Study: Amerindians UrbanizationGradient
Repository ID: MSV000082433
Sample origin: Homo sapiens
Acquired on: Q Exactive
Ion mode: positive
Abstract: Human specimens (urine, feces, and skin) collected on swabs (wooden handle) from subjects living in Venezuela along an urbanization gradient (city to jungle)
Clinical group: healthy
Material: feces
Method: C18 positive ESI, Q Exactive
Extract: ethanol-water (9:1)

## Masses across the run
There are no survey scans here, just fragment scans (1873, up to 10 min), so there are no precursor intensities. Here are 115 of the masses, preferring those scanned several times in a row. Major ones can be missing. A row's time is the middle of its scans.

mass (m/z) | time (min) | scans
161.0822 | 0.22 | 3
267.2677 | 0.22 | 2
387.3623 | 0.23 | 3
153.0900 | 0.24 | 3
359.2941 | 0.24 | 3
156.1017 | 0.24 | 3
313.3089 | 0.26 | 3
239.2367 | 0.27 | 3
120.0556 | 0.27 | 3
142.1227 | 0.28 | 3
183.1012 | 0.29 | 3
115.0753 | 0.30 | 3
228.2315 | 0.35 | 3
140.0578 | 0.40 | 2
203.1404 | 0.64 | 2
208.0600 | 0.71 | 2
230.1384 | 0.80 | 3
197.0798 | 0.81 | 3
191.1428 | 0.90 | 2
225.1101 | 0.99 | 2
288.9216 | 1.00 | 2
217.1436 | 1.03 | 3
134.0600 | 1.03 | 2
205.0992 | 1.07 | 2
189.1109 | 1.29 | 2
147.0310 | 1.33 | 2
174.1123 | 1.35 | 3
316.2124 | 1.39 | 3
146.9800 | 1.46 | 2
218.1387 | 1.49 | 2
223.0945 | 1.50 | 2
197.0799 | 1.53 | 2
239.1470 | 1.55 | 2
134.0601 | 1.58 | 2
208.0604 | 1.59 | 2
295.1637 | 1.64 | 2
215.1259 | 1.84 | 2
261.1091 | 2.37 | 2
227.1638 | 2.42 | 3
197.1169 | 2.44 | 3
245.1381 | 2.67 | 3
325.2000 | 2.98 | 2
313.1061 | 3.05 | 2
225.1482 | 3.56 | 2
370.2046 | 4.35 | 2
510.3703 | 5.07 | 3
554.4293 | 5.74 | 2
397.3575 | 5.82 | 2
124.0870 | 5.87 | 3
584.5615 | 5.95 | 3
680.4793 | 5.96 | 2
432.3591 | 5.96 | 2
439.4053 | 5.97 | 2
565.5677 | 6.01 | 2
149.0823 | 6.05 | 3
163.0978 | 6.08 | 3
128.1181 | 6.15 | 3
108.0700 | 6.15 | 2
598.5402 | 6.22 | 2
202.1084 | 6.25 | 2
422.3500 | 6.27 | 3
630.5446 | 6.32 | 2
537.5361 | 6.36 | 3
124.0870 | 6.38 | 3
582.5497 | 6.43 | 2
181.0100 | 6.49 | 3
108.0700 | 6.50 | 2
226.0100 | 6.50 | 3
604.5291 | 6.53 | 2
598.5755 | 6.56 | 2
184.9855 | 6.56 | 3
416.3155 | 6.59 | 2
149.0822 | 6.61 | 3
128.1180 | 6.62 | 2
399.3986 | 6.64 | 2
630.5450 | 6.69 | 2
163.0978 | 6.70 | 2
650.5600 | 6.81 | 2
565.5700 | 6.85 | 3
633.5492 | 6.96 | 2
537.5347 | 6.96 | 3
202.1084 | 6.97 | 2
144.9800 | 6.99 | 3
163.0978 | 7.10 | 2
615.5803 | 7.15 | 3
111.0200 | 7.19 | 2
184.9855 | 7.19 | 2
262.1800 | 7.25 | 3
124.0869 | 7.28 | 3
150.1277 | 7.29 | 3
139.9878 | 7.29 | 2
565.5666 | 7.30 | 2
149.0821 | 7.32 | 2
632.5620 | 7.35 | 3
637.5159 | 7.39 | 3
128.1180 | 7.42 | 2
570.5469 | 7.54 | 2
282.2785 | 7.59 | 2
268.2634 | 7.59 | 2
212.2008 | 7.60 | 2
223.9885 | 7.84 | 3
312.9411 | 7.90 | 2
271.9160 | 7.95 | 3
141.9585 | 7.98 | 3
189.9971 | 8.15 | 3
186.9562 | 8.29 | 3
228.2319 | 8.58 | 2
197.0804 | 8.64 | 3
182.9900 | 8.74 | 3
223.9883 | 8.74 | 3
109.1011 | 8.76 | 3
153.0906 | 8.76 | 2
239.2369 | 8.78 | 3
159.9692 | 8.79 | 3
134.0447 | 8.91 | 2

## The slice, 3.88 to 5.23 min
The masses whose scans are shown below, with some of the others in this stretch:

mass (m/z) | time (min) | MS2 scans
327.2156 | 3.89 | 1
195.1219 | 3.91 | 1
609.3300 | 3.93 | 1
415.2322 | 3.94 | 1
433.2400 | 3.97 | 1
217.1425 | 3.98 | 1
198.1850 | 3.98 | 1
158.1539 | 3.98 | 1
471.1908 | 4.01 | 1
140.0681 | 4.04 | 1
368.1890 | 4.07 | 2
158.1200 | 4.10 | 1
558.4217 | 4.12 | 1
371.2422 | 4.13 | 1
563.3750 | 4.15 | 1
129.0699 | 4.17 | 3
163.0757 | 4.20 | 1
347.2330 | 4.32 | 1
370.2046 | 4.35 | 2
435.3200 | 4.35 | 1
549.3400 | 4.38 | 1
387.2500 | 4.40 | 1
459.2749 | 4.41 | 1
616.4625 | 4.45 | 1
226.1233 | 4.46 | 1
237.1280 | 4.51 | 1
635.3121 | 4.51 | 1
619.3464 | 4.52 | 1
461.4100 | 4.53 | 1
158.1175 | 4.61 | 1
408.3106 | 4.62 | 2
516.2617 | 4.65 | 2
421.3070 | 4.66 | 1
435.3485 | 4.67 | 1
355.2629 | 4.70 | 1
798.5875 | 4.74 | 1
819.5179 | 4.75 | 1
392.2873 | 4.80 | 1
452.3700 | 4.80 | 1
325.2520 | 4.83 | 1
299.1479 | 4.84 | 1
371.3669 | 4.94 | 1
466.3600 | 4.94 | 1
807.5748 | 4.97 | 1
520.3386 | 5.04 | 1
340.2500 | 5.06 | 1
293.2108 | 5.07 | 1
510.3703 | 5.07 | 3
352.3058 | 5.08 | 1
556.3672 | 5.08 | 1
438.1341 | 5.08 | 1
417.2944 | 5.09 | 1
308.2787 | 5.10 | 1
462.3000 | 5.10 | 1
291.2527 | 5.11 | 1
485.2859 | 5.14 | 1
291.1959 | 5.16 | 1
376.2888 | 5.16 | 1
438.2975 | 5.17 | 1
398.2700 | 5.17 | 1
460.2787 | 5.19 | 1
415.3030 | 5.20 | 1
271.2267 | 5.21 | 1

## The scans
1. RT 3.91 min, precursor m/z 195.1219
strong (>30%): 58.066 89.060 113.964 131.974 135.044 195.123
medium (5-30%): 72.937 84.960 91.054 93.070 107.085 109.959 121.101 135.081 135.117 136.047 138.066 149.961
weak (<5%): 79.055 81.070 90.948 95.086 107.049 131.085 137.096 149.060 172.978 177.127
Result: Ion formula probably C11H16NO2+. The selected precursor is its M+1 isotope peak.

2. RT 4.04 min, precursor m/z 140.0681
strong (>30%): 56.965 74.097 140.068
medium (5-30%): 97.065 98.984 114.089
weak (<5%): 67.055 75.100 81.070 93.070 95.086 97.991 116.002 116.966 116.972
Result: No confident match or formula.

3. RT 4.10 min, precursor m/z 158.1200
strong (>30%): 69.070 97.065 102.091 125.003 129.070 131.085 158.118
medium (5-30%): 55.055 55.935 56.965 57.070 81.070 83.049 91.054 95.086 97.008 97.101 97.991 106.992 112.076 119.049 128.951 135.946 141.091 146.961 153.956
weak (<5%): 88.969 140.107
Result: The ion is C8H16NO2+.

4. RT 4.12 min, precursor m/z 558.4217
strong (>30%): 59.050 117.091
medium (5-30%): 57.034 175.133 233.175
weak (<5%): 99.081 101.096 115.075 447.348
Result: [M+NH4]+ of C27H56O10: PPG (9), CC(O)COC(C)COC(C)COC(C)COC(C)COC(C)COC(C)COC(C)COC(C)CO. Confidence 0.97. Class: Organooxygen compounds.
Fragment ions:
  57.034: C3H5O+
  59.050: C3H7O+
  115.075: C6H11O2+
  117.091: C6H13O2+
  175.133: C9H19O3+
  233.175: C12H25O4+
Candidates for C27H56O10 [M+NH4]+, with the chance of each:
  PPG (9), CC(O)COC(C)COC(C)COC(C)COC(C)COC(C)COC(C)COC(C)COC(C)CO: 0.97
  other: 0.03

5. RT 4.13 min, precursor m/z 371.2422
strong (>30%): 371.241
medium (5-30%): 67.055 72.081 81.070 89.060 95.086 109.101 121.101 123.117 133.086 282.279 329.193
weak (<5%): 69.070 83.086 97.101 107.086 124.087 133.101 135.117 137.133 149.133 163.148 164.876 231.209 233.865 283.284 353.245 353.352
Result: Ion C18H36NaO6+, likely [M+Na]+ of C18H36O6; structure open. Another ion of the same compound would help confirm this. Confidence 0.86.
Fragment ions:
  67.055: C5H7+
  69.070: C5H9+
  81.070: C6H9+
  83.086: C6H11+
  89.060: C4H9O2+
  95.086: C7H11+
  97.101: C7H13+
  107.086: C8H11+
  109.101: C8H13+
  121.101: C9H13+
  123.117: C9H15+
  133.086: C6H13O3+
  133.101: C10H13+
  135.117: C10H15+
  137.133: C10H17+
  149.133: C11H17+
  163.148: C12H19+
  329.193: C15H30NaO6+ (C3H6 lost)
  371.241: precursor

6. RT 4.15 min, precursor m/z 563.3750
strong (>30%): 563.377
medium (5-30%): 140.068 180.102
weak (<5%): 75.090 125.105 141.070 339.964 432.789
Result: Elutes with scan 4, and the two masses fit one molecule, C27H56O10, as [M+NH4]+ there and [M+Na]+ here. The ion is then C27H56NaO10+.

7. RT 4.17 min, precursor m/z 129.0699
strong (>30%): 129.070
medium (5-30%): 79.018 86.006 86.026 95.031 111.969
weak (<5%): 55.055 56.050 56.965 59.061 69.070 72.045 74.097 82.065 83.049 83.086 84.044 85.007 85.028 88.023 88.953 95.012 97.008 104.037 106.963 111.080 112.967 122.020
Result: Ion formula probably C10H9+.

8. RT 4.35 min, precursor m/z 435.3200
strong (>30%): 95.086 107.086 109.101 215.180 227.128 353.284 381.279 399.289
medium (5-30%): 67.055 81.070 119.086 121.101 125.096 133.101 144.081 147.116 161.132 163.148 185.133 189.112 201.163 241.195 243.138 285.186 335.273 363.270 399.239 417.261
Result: Low-mass fragments fit 163.148 C12H19+, 161.132 C12H17+, 147.116 C11H15+, 144.081 C10H10N+, 133.101 C10H13+, 125.096 C8H13O+, 121.101 C9H13+, 119.086 C9H11+, 109.101 C8H13+, 107.086 C8H11+, 95.086 C7H11+, 81.070 C6H9+, 67.055 C5H7+.

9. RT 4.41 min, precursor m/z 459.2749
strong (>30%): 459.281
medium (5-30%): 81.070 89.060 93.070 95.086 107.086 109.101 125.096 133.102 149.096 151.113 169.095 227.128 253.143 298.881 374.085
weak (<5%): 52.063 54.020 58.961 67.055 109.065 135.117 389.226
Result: Low-mass fragments fit 135.117 C10H15+, 133.102 C10H13+, 109.101 C8H13+, 109.065 C7H9O+, 107.086 C8H11+, 95.086 C7H11+, 93.070 C7H9+, 89.060 C4H9O2+, 81.070 C6H9+, 67.055 C5H7+. Ranked ion formulas (unconfirmed): C27H39O6+ 0.36.

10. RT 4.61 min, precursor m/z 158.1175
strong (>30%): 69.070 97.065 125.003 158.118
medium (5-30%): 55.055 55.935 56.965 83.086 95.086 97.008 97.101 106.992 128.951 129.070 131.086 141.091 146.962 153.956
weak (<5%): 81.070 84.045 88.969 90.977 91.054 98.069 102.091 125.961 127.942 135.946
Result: The ion is C8H16NO2+. A better scan would help confirm this.

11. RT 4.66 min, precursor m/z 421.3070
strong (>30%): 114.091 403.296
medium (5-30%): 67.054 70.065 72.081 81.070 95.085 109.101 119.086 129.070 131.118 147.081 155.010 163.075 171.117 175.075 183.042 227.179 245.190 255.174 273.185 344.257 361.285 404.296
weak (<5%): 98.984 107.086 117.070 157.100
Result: Ion C24H41N2O4+, likely [M+H]+ of C24H40N2O4; structure open. Confidence 0.81.
Fragment ions:
  67.054: C5H7+
  70.065: C4H8N+
  72.081: C4H10N+
  81.070: C6H9+
  95.085: C7H11+
  107.086: C8H11+
  109.101: C8H13+
  114.091: C6H12NO+
  117.070: C9H9+
  119.086: C9H11+
  129.070: C10H9+
  131.118: C6H15N2O+
  147.081: C10H11O+
  163.075: C10H11O2+
  171.117: C13H15+
  175.075: C11H11O2+
  227.179: C17H23+
  245.190: C17H25O+
  273.185: C18H25O2+
  344.257: C22H34NO2+ (C2H7NO2 lost)
  361.285: C22H37N2O2+ (C2H4O2 lost)
  403.296: C24H39N2O3+ (H2O lost)

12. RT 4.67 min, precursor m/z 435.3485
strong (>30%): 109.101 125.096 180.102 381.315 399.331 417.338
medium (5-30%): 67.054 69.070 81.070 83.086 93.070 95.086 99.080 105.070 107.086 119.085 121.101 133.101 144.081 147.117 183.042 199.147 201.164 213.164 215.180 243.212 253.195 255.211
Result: Ion formula probably C27H47O4+. Confidence 0.81.
Fragment ions:
  67.054: C5H7+
  69.070: C5H9+
  81.070: C6H9+
  83.086: C6H11+
  93.070: C7H9+
  95.086: C7H11+
  99.080: C6H11O+
  105.070: C8H9+
  107.086: C8H11+
  109.101: C8H13+
  119.085: C9H11+
  121.101: C9H13+
  125.096: C8H13O+
  133.101: C10H13+
  147.117: C11H15+
  199.147: C15H19+
  201.164: C15H21+
  213.164: C16H21+
  215.180: C16H23+
  243.212: C18H27+
  381.315: C27H41O+ (3 H2O lost)
  417.338: C27H45O3+ (H2O lost)

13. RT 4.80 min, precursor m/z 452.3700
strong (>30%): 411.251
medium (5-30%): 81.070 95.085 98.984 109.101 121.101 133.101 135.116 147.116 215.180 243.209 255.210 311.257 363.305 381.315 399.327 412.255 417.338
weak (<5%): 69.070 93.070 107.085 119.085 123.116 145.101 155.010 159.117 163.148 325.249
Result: Low-mass fragments fit 147.116 C11H15+, 135.116 C10H15+, 133.101 C10H13+, 121.101 C9H13+, 109.101 C8H13+, 95.085 C7H11+, 81.070 C6H9+.

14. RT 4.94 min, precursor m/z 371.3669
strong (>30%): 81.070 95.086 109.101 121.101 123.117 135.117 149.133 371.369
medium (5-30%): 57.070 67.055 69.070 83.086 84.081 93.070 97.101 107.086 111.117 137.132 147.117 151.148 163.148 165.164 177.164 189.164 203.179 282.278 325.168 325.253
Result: Low-mass fragments fit 165.164 C12H21+, 163.148 C12H19+, 151.148 C11H19+, 149.133 C11H17+, 147.117 C11H15+, 137.132 C10H17+, 135.117 C10H15+, 123.117 C9H15+, 121.101 C9H13+, 111.117 C8H15+, 109.101 C8H13+, 107.086 C8H11+, 97.101 C7H13+, 95.086 C7H11+, 93.070 C7H9+, 84.081 C5H10N+, 83.086 C6H11+, 81.070 C6H9+, 69.070 C5H9+, 67.055 C5H7+, 57.070 C4H9+.

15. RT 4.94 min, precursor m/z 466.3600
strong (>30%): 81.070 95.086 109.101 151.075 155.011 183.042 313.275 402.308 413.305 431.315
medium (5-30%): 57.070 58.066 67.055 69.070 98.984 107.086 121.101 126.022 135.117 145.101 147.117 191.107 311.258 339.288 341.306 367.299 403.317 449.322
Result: Low-mass fragments fit 147.117 C11H15+, 145.101 C11H13+, 135.117 C10H15+, 121.101 C9H13+, 109.101 C8H13+, 107.086 C8H11+, 95.086 C7H11+, 81.070 C6H9+, 69.070 C5H9+, 67.055 C5H7+, 58.066 C3H8N+, 57.070 C4H9+.

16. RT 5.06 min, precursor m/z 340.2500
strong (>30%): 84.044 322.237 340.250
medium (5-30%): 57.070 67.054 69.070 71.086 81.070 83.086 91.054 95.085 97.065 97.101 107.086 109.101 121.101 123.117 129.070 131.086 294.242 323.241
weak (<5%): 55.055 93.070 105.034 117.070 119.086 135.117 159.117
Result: Ion formula probably C19H34NO4+. A better scan would help confirm this. Confidence 0.54.
Fragment ions:
  55.055: C4H7+
  57.070: C4H9+
  67.054: C5H7+
  69.070: C5H9+
  71.086: C5H11+
  81.070: C6H9+
  83.086: C6H11+
  84.044: C4H6NO+
  91.054: C7H7+
  95.085: C7H11+
  97.065: C6H9O+
  97.101: C7H13+
  107.086: C8H11+
  109.101: C8H13+
  121.101: C9H13+
  123.117: C9H15+
  129.070: C10H9+
  131.086: C10H11+
  294.242: C18H32NO2+ (CH2O2 lost)
  322.237: C19H32NO3+ (H2O lost)
  340.250: precursor

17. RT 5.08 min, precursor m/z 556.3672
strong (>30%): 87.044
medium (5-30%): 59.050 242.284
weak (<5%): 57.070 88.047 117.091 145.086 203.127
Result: Ranked ion formulas (unconfirmed): C30H54NO6S+ 0.64. Top candidate: [M+H]+ of C30H53NO6S. If C30H54NO6S+: fragment formulas: 242.284 C16H36N+, 87.044 C4H7O2+, 59.050 C3H7O+.

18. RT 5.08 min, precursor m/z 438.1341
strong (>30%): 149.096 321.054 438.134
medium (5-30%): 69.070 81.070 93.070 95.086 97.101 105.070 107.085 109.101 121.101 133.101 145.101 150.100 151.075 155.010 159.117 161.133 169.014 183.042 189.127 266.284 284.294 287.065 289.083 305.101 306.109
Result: Low-mass fragments fit 161.133 C12H17+, 159.117 C12H15+, 145.101 C11H13+, 133.101 C10H13+, 121.101 C9H13+, 109.101 C8H13+, 107.085 C8H11+, 105.070 C8H9+, 97.101 C7H13+, 95.086 C7H11+, 93.070 C7H9+, 81.070 C6H9+, 69.070 C5H9+.

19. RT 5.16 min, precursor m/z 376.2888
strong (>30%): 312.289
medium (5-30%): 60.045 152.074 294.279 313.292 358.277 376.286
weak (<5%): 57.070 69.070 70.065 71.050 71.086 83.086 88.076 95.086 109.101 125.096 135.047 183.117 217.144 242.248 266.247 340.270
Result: Ion C20H42NO3S+, likely [M+H]+ of C20H41NO3S; structure open. Confidence 0.85.
Fragment ions:
  60.045: C2H6NO+
  70.065: C4H8N+
  135.047: C5H11O2S+
  152.074: C5H14NO2S+
  294.279: C19H36NO+
  312.289: C19H38NO2+ (CH4OS lost)
  358.277: C20H40NO2S+ (H2O lost)
  376.286: precursor

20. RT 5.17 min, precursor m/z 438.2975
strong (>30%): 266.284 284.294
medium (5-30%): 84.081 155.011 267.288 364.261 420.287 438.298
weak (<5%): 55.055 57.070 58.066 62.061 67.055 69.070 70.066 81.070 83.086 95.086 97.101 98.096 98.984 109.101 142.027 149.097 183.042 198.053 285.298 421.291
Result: [M+H]+ of LPE O-16:1, C21H44NO6P; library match, given at the level the spectrum supports.
Fragment ions:
  81.070: C6H9+
  83.086: C6H11+
  84.081: C5H10N+
  95.086: C7H11+
  97.101: C7H13+
  98.096: C6H12N+
  98.984: H4O4P+
  142.027: C2H9NO4P+
  155.011: C3H8O5P+
  198.053: C5H13NO5P+
  266.284: C18H36N+
  284.294: C18H38NO+
  364.261: C18H39NO4P+ (C3H6O2 lost)
  420.287: C21H43NO5P+ (H2O lost)
  438.298: precursor

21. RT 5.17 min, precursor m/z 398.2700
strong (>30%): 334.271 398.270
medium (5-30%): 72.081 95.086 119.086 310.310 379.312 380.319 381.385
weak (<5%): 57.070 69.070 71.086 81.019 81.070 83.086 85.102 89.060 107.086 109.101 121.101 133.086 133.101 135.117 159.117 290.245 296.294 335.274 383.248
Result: Appears at about the same time as scan 19, and the two masses fit one molecule, C20H41NO3S, as [M+H]+ there and [M+Na]+ here. That would make the ion C20H41NNaO3S+.
Fragment ions:
  57.070: C4H9+
  69.070: C5H9+
  71.086: C5H11+
  72.081: C4H10N+
  81.070: C6H9+
  83.086: C6H11+
  85.102: C6H13+
  95.086: C7H11+
  107.086: C8H11+
  109.101: C8H13+
  119.086: C9H11+
  121.101: C9H13+
  133.101: C10H13+
  135.117: C10H15+
  290.245: C17H33NNaO+
  296.294: C19H38NO+
  310.310: C20H40NO+ (HNaO2S lost)
  334.271: C19H37NNaO2+ (CH4OS lost)
  398.270: precursor

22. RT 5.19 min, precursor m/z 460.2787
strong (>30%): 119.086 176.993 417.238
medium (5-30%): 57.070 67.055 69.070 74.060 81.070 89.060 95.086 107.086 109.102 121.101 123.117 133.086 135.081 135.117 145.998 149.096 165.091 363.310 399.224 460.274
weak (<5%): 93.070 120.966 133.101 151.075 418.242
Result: Appears at about the same time as scan 20, and the two masses fit one molecule, C21H44NO6P, as [M+H]+ there and [M+Na]+ here. So this ion is probably C21H44NNaO6P+.
Fragment ions:
  57.070: C4H9+
  67.055: C5H7+
  69.070: C5H9+
  74.060: C3H8NO+
  81.070: C6H9+
  93.070: C7H9+
  95.086: C7H11+
  107.086: C8H11+
  109.102: C8H13+
  119.086: C9H11+
  121.101: C9H13+
  123.117: C9H15+
  133.101: C10H13+
  135.081: C9H11O+
  135.117: C10H15+
  145.998: C2H6NNaO3P+
  149.096: C10H13O+
  151.075: C9H11O2+
  165.091: C10H13O2+
  176.993: C3H7NaO5P+
  417.238: C19H39NaO6P+ (C2H5N lost)

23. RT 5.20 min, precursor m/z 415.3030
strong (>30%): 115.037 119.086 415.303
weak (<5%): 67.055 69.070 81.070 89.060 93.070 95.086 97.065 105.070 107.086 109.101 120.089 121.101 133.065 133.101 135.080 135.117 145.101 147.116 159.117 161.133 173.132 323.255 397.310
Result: Ion C21H44NaO6+, likely [M+Na]+ of C21H44O6; structure open. Another ion of the same compound would help confirm this. Confidence 0.82.
Fragment ions:
  95.086: C7H11+
  107.086: C8H11+
  115.037: C3H8NaO3+
  119.086: C9H11+
  135.080: C9H11O+
  323.255: C18H36NaO3+ (C3H8O3 lost)
  415.303: precursor

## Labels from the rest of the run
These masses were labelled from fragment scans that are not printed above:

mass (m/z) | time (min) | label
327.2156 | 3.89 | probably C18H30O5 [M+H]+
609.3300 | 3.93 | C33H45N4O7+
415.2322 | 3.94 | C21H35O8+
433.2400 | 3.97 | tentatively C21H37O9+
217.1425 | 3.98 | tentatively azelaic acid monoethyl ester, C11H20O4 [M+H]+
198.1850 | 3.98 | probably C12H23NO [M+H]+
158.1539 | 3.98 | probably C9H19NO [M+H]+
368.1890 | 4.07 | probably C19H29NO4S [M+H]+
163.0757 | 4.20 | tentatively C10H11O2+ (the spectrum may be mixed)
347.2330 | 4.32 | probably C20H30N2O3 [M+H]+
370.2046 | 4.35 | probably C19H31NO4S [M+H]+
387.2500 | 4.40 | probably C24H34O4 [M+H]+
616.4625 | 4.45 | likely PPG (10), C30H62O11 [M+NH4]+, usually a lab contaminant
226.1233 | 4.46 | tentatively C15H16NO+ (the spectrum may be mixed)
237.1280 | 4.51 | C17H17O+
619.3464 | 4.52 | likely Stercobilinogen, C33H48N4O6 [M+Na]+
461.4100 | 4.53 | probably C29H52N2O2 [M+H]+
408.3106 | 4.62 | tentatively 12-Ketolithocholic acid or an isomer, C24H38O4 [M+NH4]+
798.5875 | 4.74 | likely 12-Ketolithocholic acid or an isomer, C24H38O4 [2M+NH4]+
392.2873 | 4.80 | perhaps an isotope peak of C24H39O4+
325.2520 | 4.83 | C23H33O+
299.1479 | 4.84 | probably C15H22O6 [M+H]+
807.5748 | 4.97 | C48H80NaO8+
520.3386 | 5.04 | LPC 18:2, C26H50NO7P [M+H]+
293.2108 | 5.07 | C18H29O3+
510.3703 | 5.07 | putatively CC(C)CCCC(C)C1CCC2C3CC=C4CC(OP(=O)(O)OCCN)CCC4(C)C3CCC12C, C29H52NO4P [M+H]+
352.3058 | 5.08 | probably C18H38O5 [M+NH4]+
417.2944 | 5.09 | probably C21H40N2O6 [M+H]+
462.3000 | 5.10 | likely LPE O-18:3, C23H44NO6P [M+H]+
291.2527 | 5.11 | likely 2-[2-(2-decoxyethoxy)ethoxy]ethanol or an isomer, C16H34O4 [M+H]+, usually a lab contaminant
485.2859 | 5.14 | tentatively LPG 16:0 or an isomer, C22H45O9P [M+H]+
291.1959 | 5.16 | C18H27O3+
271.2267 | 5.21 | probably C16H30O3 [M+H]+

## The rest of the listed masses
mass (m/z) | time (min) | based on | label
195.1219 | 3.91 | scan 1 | perhaps an isotope peak of C11H16NO2+
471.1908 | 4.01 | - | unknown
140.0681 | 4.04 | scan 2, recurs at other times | unknown (perhaps background, or a peak's tail)
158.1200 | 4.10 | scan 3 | probably C8H16NO2+
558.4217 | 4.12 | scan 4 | PPG (9), C27H56O10 [M+NH4]+, usually a lab contaminant
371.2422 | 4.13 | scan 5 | probably C18H36O6 [M+Na]+
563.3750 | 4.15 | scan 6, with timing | probably [M+Na]+ of the molecule that gives 558.4217 (PPG (9)), usually a lab contaminant
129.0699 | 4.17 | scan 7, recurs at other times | tentatively C10H9+ (perhaps background, or a peak's tail)
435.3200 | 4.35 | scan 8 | unknown
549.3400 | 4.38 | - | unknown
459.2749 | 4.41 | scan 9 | unknown
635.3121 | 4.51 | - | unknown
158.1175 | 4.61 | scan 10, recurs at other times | probably C8H16NO2+ (perhaps background, or a peak's tail)
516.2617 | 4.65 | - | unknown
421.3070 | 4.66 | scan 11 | probably C24H40N2O4 [M+H]+
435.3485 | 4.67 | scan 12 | tentatively C27H47O4+
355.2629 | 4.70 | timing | probably [M+H-2H2O]+ of the molecule that gives 798.5875 (likely 12-Ketolithocholic acid or an isomer)
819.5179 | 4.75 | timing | probably [2M+K]+ of the molecule that gives 798.5875 (likely 12-Ketolithocholic acid or an isomer)
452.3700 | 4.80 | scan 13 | unknown
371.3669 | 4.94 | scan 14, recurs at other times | unknown (perhaps background, or a peak's tail)
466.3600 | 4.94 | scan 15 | unknown
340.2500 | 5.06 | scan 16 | tentatively C19H34NO4+
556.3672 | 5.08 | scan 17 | unknown
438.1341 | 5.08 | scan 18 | unknown
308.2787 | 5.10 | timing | probably [M+NH4]+ of the molecule that gives 291.2527 (likely 2-[2-(2-decoxyethoxy)ethoxy]ethanol or an isomer), usually a lab contaminant
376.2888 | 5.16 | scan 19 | probably C20H41NO3S [M+H]+
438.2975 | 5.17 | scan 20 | putatively LPE O-16:1, C21H44NO6P [M+H]+
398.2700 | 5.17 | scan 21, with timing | probably [M+Na]+ of the molecule that gives 376.2888 (C20H41NO3S)
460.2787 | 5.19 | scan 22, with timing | probably [M+Na]+ of the molecule that gives 438.2975 (putatively LPE O-16:1)
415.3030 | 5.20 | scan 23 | probably C21H44O6 [M+Na]+

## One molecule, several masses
- At 4.12 min, 2 masses probably come from one molecule, PPG (9) (C27H56O10), usually a lab contaminant: 558.4217 [M+NH4]+ and 563.3750 [M+Na]+.
- At 4.74 min, 3 masses probably come from one molecule, likely 12-Ketolithocholic acid or an isomer (C24H38O4): 798.5875 [2M+NH4]+, 355.2629 [M+H-2H2O]+ and 819.5179 [2M+K]+.
- At 5.11 min, 2 masses probably come from one molecule, likely 2-[2-(2-decoxyethoxy)ethoxy]ethanol or an isomer (C16H34O4), usually a lab contaminant: 291.2527 [M+H]+ and 308.2787 [M+NH4]+.
- At 5.16 min, 2 masses probably come from one molecule, C20H41NO3S: 376.2888 [M+H]+ and 398.2700 [M+Na]+.
- At 5.17 min, 2 masses probably come from one molecule, putatively LPE O-16:1 (C21H44NO6P): 438.2975 [M+H]+ and 460.2787 [M+Na]+.